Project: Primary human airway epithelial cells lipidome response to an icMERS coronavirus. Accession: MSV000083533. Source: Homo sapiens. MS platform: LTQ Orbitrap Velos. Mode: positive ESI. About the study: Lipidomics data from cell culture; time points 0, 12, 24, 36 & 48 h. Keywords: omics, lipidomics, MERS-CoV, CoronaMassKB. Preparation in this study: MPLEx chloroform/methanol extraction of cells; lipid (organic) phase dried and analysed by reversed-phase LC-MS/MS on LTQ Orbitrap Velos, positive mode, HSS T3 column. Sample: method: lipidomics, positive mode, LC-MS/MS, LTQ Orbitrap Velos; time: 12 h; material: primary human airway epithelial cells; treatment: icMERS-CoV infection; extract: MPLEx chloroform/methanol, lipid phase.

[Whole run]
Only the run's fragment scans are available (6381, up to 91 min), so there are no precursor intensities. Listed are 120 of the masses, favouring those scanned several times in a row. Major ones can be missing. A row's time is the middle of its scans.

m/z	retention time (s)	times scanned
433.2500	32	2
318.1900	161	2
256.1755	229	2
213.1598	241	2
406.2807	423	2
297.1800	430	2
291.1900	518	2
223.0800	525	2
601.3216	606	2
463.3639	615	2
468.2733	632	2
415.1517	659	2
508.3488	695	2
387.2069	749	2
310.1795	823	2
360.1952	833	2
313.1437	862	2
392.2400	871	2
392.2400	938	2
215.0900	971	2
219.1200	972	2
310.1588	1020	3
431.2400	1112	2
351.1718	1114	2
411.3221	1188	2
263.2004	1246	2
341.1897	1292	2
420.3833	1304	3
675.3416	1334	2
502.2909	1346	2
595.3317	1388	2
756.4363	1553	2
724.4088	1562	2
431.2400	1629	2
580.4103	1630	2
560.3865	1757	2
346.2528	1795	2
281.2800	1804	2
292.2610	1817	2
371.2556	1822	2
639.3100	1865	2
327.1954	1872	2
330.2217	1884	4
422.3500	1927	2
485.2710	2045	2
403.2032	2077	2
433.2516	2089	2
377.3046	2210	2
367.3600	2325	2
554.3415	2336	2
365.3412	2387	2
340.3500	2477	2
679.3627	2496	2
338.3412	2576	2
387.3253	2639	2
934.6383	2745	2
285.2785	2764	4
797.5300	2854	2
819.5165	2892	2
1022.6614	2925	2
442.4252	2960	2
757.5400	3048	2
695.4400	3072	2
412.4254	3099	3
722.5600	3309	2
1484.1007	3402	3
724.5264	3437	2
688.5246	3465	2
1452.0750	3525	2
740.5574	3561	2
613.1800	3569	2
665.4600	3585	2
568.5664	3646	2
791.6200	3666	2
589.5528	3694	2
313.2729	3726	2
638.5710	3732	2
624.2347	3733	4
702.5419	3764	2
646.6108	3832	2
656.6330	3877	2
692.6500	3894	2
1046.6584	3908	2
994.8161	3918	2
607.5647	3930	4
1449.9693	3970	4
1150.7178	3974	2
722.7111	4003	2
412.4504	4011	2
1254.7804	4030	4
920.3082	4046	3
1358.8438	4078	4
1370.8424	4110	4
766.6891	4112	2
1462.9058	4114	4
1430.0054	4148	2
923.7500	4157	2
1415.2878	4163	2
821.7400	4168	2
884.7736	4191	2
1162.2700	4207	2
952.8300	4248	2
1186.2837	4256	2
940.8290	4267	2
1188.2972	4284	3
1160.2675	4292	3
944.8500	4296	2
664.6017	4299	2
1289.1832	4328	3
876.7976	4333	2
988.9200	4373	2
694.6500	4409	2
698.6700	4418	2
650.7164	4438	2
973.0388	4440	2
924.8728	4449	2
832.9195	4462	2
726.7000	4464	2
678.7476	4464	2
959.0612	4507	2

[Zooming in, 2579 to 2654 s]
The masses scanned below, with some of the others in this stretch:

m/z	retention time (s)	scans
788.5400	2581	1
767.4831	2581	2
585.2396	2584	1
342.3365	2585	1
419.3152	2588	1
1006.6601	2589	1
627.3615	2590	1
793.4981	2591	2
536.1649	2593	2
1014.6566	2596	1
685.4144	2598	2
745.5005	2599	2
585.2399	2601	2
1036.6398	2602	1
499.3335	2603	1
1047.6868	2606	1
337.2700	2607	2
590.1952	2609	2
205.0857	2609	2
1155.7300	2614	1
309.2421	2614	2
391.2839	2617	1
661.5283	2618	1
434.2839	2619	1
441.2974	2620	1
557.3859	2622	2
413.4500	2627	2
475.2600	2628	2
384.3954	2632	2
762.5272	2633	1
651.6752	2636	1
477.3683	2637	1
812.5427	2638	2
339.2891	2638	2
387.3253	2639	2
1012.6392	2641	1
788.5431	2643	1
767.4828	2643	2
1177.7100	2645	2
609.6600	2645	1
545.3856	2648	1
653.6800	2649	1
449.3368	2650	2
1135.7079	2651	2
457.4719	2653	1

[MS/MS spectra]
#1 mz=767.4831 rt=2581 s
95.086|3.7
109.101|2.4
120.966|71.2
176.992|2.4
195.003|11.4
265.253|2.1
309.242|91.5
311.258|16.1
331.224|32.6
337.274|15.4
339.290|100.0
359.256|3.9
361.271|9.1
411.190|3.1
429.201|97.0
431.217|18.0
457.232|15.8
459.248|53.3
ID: C40H73NaO10P+; most likely C40H73O10P as [M+Na]+. No structure assigned. Confidence 0.93. Likely class: Glycerophospholipids.
Fragment ions: 195.003 C3H9NaO6P+; 309.242 C19H33O3+; 311.258 C19H35O3+; 331.224 C19H32NaO3+; 337.274 C21H37O3+; 339.290 C21H39O3+

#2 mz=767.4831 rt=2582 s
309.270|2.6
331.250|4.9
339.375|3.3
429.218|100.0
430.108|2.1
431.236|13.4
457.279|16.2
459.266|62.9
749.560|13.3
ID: Composition C40H73NaO10P+; not identified further. A better scan would help confirm this.

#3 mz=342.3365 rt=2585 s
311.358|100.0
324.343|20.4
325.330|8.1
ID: Best ion formula, uncertain: C21H44NO2+. Some main peaks are unassigned, so the spectrum may be mixed.

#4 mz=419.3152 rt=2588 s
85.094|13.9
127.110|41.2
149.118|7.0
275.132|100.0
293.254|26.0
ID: C26H43O4+; most likely C26H42O4 as [M+H]+. No structure assigned. Some main peaks are unassigned, so the spectrum may be mixed.

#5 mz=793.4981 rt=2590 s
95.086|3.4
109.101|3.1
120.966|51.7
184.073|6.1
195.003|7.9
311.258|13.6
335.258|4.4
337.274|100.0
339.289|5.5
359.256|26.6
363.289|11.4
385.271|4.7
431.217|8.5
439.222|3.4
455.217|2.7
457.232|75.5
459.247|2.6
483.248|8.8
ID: Best ion formula, uncertain: C42H75NaO10P+.
Fragment ions: 195.003 C3H9NaO6P+; 311.258 C19H35O3+; 335.258 C21H35O3+; 337.274 C21H37O3+; 363.289 C23H39O3+

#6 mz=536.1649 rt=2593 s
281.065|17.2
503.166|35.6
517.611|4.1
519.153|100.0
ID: Reads as siloxane background ion. A better scan would help confirm this. Confidence 0.93.

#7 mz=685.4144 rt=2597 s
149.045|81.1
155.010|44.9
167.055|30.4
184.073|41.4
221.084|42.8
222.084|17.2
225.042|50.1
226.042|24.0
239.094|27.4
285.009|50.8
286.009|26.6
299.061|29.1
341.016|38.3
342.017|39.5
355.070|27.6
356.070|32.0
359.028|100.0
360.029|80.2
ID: Unknown.

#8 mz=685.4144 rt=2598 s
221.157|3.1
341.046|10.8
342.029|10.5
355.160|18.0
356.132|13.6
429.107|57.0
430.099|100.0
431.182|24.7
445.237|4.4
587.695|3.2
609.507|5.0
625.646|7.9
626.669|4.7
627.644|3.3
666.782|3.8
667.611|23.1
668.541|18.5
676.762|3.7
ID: Reads as siloxane background ion. A better scan would help confirm this. Confidence 0.93.

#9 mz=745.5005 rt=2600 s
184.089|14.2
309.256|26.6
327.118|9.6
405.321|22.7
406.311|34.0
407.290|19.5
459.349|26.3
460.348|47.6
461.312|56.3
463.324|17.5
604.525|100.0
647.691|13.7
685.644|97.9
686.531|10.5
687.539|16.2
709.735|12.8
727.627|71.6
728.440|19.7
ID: Best ion formula, uncertain: C40H74O10P+.

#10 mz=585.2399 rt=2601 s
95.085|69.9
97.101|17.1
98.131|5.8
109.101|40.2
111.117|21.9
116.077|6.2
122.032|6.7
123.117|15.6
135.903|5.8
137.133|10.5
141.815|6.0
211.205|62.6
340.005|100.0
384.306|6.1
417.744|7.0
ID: Small ions: 137.133 C10H17+, 123.117 C9H15+, 111.117 C8H15+, 109.101 C8H13+, 97.101 C7H13+, 95.085 C7H11+.

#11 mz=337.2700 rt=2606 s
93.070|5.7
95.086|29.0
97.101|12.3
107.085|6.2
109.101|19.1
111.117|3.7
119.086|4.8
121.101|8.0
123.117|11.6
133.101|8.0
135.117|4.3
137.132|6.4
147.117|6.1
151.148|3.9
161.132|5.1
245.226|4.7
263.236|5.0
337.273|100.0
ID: Small ions: 137.132 C10H17+, 135.117 C10H15+, 133.101 C10H13+, 123.117 C9H15+, 121.101 C9H13+, 119.086 C9H11+, 111.117 C8H15+, 109.101 C8H13+, 107.085 C8H11+, 97.101 C7H13+, 95.086 C7H11+, 93.070 C7H9+.

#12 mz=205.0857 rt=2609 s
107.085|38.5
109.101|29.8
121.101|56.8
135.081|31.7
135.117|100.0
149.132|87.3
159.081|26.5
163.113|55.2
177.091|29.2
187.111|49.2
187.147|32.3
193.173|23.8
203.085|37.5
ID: Best ion formula, uncertain: C12H13O3+. This spectrum alone may not be enough to confirm it.

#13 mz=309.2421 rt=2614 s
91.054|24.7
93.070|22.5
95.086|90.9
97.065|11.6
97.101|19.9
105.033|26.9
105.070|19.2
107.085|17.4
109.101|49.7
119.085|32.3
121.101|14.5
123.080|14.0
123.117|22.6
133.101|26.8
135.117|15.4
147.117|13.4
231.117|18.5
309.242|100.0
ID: A weak lead: MG 16:2, C19H34O4, [M+H-H2O]+. Confidence 0.55.
Fragment ions: 91.054 C7H7+; 93.070 C7H9+; 95.086 C7H11+; 97.065 C6H9O+; 97.101 C7H13+; 105.033 C7H5O+; 105.070 C8H9+; 107.085 C8H11+; 109.101 C8H13+; 119.085 C9H11+; 121.101 C9H13+; 123.080 C8H11O+; 123.117 C9H15+; 133.101 C10H13+; 135.117 C10H15+; 147.117 C11H15+; 309.242 precursor

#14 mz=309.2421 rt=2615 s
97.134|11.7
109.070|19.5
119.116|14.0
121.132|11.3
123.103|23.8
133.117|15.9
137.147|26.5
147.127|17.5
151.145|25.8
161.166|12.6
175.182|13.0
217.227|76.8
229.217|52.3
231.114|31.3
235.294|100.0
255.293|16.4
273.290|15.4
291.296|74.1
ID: Best ion formula, uncertain: C19H33O3+. A better scan would help confirm this. Some main peaks are unassigned, so the spectrum may be mixed.

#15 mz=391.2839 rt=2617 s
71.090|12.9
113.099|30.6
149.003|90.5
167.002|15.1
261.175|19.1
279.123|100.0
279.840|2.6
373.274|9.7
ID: Best ion formula, uncertain: C24H39O4+. Some main peaks are unassigned, so the spectrum may be mixed.

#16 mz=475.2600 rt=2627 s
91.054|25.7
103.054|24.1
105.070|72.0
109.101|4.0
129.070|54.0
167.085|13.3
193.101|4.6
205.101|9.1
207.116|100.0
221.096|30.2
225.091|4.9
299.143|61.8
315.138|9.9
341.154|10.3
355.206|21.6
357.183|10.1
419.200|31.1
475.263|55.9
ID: Candidate ion formulas, none certain: C34H35O2+, score 0.13. Small ions: 129.070 C10H9+, 105.070 C8H9+, 103.054 C8H7+, 91.054 C7H7+.

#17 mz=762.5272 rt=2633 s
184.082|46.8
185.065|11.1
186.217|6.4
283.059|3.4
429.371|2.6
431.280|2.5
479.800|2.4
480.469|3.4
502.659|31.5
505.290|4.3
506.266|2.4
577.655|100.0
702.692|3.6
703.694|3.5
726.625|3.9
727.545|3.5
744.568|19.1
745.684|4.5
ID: Best ion formula, uncertain: C40H77NO10P+. Some main peaks are unassigned, so the spectrum may be mixed.

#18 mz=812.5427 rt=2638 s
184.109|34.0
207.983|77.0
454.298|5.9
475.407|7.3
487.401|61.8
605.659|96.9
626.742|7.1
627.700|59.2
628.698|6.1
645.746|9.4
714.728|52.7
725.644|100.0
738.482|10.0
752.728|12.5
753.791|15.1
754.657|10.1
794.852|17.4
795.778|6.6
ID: Best ion formula, uncertain: C44H79NO10P+. Some main peaks are unassigned, so the spectrum may be mixed.

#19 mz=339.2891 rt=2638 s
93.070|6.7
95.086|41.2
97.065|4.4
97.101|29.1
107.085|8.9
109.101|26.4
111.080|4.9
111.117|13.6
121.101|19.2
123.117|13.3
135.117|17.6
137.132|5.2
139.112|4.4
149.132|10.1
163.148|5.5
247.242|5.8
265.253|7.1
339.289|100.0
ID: Composition C21H39O3+; not identified further. Confidence 1.00.
Fragment ions: 93.070 C7H9+; 95.086 C7H11+; 97.065 C6H9O+; 97.101 C7H13+; 107.085 C8H11+; 109.101 C8H13+; 111.080 C7H11O+; 111.117 C8H15+; 121.101 C9H13+; 123.117 C9H15+; 135.117 C10H15+; 137.132 C10H17+; 139.112 C9H15O+; 149.132 C11H17+; 163.148 C12H19+; 247.242 C18H31+; 265.253 C18H33O+; 339.289 precursor

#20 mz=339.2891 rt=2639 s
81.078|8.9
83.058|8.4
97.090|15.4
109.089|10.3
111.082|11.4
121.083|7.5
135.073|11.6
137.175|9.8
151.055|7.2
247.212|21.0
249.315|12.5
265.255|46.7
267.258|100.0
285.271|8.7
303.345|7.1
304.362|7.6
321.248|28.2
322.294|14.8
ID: Composition C21H39O3+; not identified further. A better scan would help confirm this. Some main peaks are unassigned, so the spectrum may be mixed.

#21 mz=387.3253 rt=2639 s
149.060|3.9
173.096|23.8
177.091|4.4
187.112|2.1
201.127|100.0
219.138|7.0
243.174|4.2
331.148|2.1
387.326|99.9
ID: Best ion formula, uncertain: C26H43O2+. Confidence 0.64.
Fragment ions: 173.096 C12H13O+; 177.091 C11H13O2+; 201.127 C14H17O+; 219.138 C14H19O2+; 243.174 C17H23O+; 387.326 precursor

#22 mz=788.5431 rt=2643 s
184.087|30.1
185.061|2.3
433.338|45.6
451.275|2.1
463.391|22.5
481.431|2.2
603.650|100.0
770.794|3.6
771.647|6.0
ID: Best ion formula, uncertain: C42H79NO10P+. Some main peaks are unassigned, so the spectrum may be mixed.

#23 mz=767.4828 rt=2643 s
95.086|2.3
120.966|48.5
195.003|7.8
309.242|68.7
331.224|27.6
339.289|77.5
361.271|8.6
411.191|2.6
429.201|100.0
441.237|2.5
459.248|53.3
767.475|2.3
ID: C40H73NaO10P+; most likely C40H73O10P as [M+Na]+. No structure assigned. Confidence 0.93. Likely class: Glycerophospholipids.
Fragment ions: 195.003 C3H9NaO6P+; 309.242 C19H33O3+; 331.224 C19H32NaO3+; 339.289 C21H39O3+; 429.201 C19H35NaO7P+; 459.248 C21H41NaO7P+; 767.475 precursor

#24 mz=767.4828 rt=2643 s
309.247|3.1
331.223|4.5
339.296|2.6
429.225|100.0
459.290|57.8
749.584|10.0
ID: C40H73NaO10P+; most likely C40H73O10P as [M+Na]+. No structure assigned. Confidence 0.87. Likely class: Glycerophospholipids. A better scan would help confirm this.
Fragment ions: 331.223 C19H32NaO3+

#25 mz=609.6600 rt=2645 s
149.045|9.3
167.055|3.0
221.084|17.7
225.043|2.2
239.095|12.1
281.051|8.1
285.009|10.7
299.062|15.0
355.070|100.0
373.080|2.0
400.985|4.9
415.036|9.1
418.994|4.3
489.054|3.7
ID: Reads as siloxane background ion. Confidence 0.95.

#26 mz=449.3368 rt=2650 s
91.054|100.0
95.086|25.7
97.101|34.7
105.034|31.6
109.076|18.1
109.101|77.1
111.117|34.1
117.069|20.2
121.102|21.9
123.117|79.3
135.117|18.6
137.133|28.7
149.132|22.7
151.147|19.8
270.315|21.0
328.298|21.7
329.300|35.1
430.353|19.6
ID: Best ion formula, uncertain: C26H45N2O4+. Confidence 0.84.
Fragment ions: 91.054 C7H7+; 95.086 C7H11+; 97.101 C7H13+; 105.034 C7H5O+; 109.076 C6H9N2+; 109.101 C8H13+; 111.117 C8H15+; 117.069 C9H9+; 121.102 C9H13+; 123.117 C9H15+; 135.117 C10H15+; 137.133 C10H17+; 149.132 C11H17+; 151.147 C11H19+; 270.315 C18H40N+

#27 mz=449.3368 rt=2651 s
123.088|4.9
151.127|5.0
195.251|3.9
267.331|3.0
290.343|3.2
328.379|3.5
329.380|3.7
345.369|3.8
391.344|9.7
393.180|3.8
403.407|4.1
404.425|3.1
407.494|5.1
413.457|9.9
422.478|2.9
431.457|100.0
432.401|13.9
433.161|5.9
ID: Best ion formula, uncertain: C26H45N2O4+. A better scan would help confirm this.

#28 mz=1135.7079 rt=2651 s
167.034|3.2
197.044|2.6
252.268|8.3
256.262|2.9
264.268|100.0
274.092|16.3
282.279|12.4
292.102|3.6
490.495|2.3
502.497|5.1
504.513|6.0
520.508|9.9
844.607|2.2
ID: [M+H-H2O]+ of C57H104N2O21; a weak lead is GM3 d18:1/16:0, CCCCCCCCCCCCCC=CC(O)C(COC1OC(CO)C(OC2OC(CO)C(O)C(OC3(C(=O)O)CC(O)C(NC(C)=O)C(C(O)C(O)CO)O3)C2O)C(O)C1O)NC(=O)CCCCCCCCCCCCCCC or something close to it. Confidence 0.51. Likely class: Sphingolipids.
Fragment ions: 252.268 C17H34N+; 264.268 C18H34N+; 274.092 C11H16NO7+; 282.279 C18H36NO+; 502.497 C34H64NO+; 504.513 C34H66NO+
Structure candidates for C57H104N2O21 [M+H-H2O]+, most likely first: GM3 d18:1/16:0, CCCCCCCCCCCCCC=CC(O)C(COC1OC(CO)C(OC2OC(CO)C(O)C(OC3(C(=O)O)CC(O)C(NC(C)=O)C(C(O)C(O)CO)O3)C2O)C(O)C1O)NC(=O)CCCCCCCCCCCCCCC (0.30); none of these (0.70)

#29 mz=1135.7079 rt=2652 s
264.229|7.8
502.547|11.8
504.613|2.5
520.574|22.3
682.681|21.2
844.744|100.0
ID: Best ion formula, uncertain: C57H103N2O20+. A better scan would help confirm this.

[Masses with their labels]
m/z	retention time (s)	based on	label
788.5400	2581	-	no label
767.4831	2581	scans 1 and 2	probably C40H73O10P [M+Na]+
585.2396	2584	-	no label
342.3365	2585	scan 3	tentatively C21H44NO2+ (the spectrum may be mixed)
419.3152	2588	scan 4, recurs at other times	probably C26H42O4 [M+H]+ (the spectrum may be mixed) (perhaps background, or a peak's tail)
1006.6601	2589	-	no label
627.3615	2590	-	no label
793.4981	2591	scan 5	tentatively C42H75NaO10P+
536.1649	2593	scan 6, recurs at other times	probably a siloxane background ion (perhaps background, or a peak's tail)
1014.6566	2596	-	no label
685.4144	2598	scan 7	no label
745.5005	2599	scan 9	tentatively C40H74O10P+
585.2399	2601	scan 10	no label
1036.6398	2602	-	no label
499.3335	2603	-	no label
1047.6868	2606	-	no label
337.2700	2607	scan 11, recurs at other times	no label (perhaps background, or a peak's tail)
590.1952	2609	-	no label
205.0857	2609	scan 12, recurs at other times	tentatively C12H13O3+ (perhaps background, or a peak's tail)
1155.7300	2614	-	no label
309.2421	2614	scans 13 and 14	tentatively MG 16:2, C19H34O4 [M+H-H2O]+
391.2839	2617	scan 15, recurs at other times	tentatively C24H39O4+ (the spectrum may be mixed) (perhaps background, or a peak's tail)
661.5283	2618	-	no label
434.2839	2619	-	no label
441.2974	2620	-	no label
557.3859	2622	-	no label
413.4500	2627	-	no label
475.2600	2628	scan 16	no label
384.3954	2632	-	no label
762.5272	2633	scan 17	tentatively C40H77NO10P+ (the spectrum may be mixed)
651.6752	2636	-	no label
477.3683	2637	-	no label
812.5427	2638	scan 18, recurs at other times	tentatively C44H79NO10P+ (the spectrum may be mixed) (perhaps background, or a peak's tail)
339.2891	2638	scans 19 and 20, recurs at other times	C21H39O3+ (perhaps background, or a peak's tail)
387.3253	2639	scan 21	tentatively C26H43O2+
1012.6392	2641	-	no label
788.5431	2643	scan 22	tentatively C42H79NO10P+ (the spectrum may be mixed)
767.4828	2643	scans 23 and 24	probably C40H73O10P [M+Na]+
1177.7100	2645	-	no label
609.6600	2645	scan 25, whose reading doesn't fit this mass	no label
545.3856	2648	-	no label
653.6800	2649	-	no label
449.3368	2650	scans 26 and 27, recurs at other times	tentatively C26H45N2O4+ (perhaps background, or a peak's tail)
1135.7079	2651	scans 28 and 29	tentatively GM3 d18:1/16:0 or an isomer, C57H104N2O21 [M+H-H2O]+
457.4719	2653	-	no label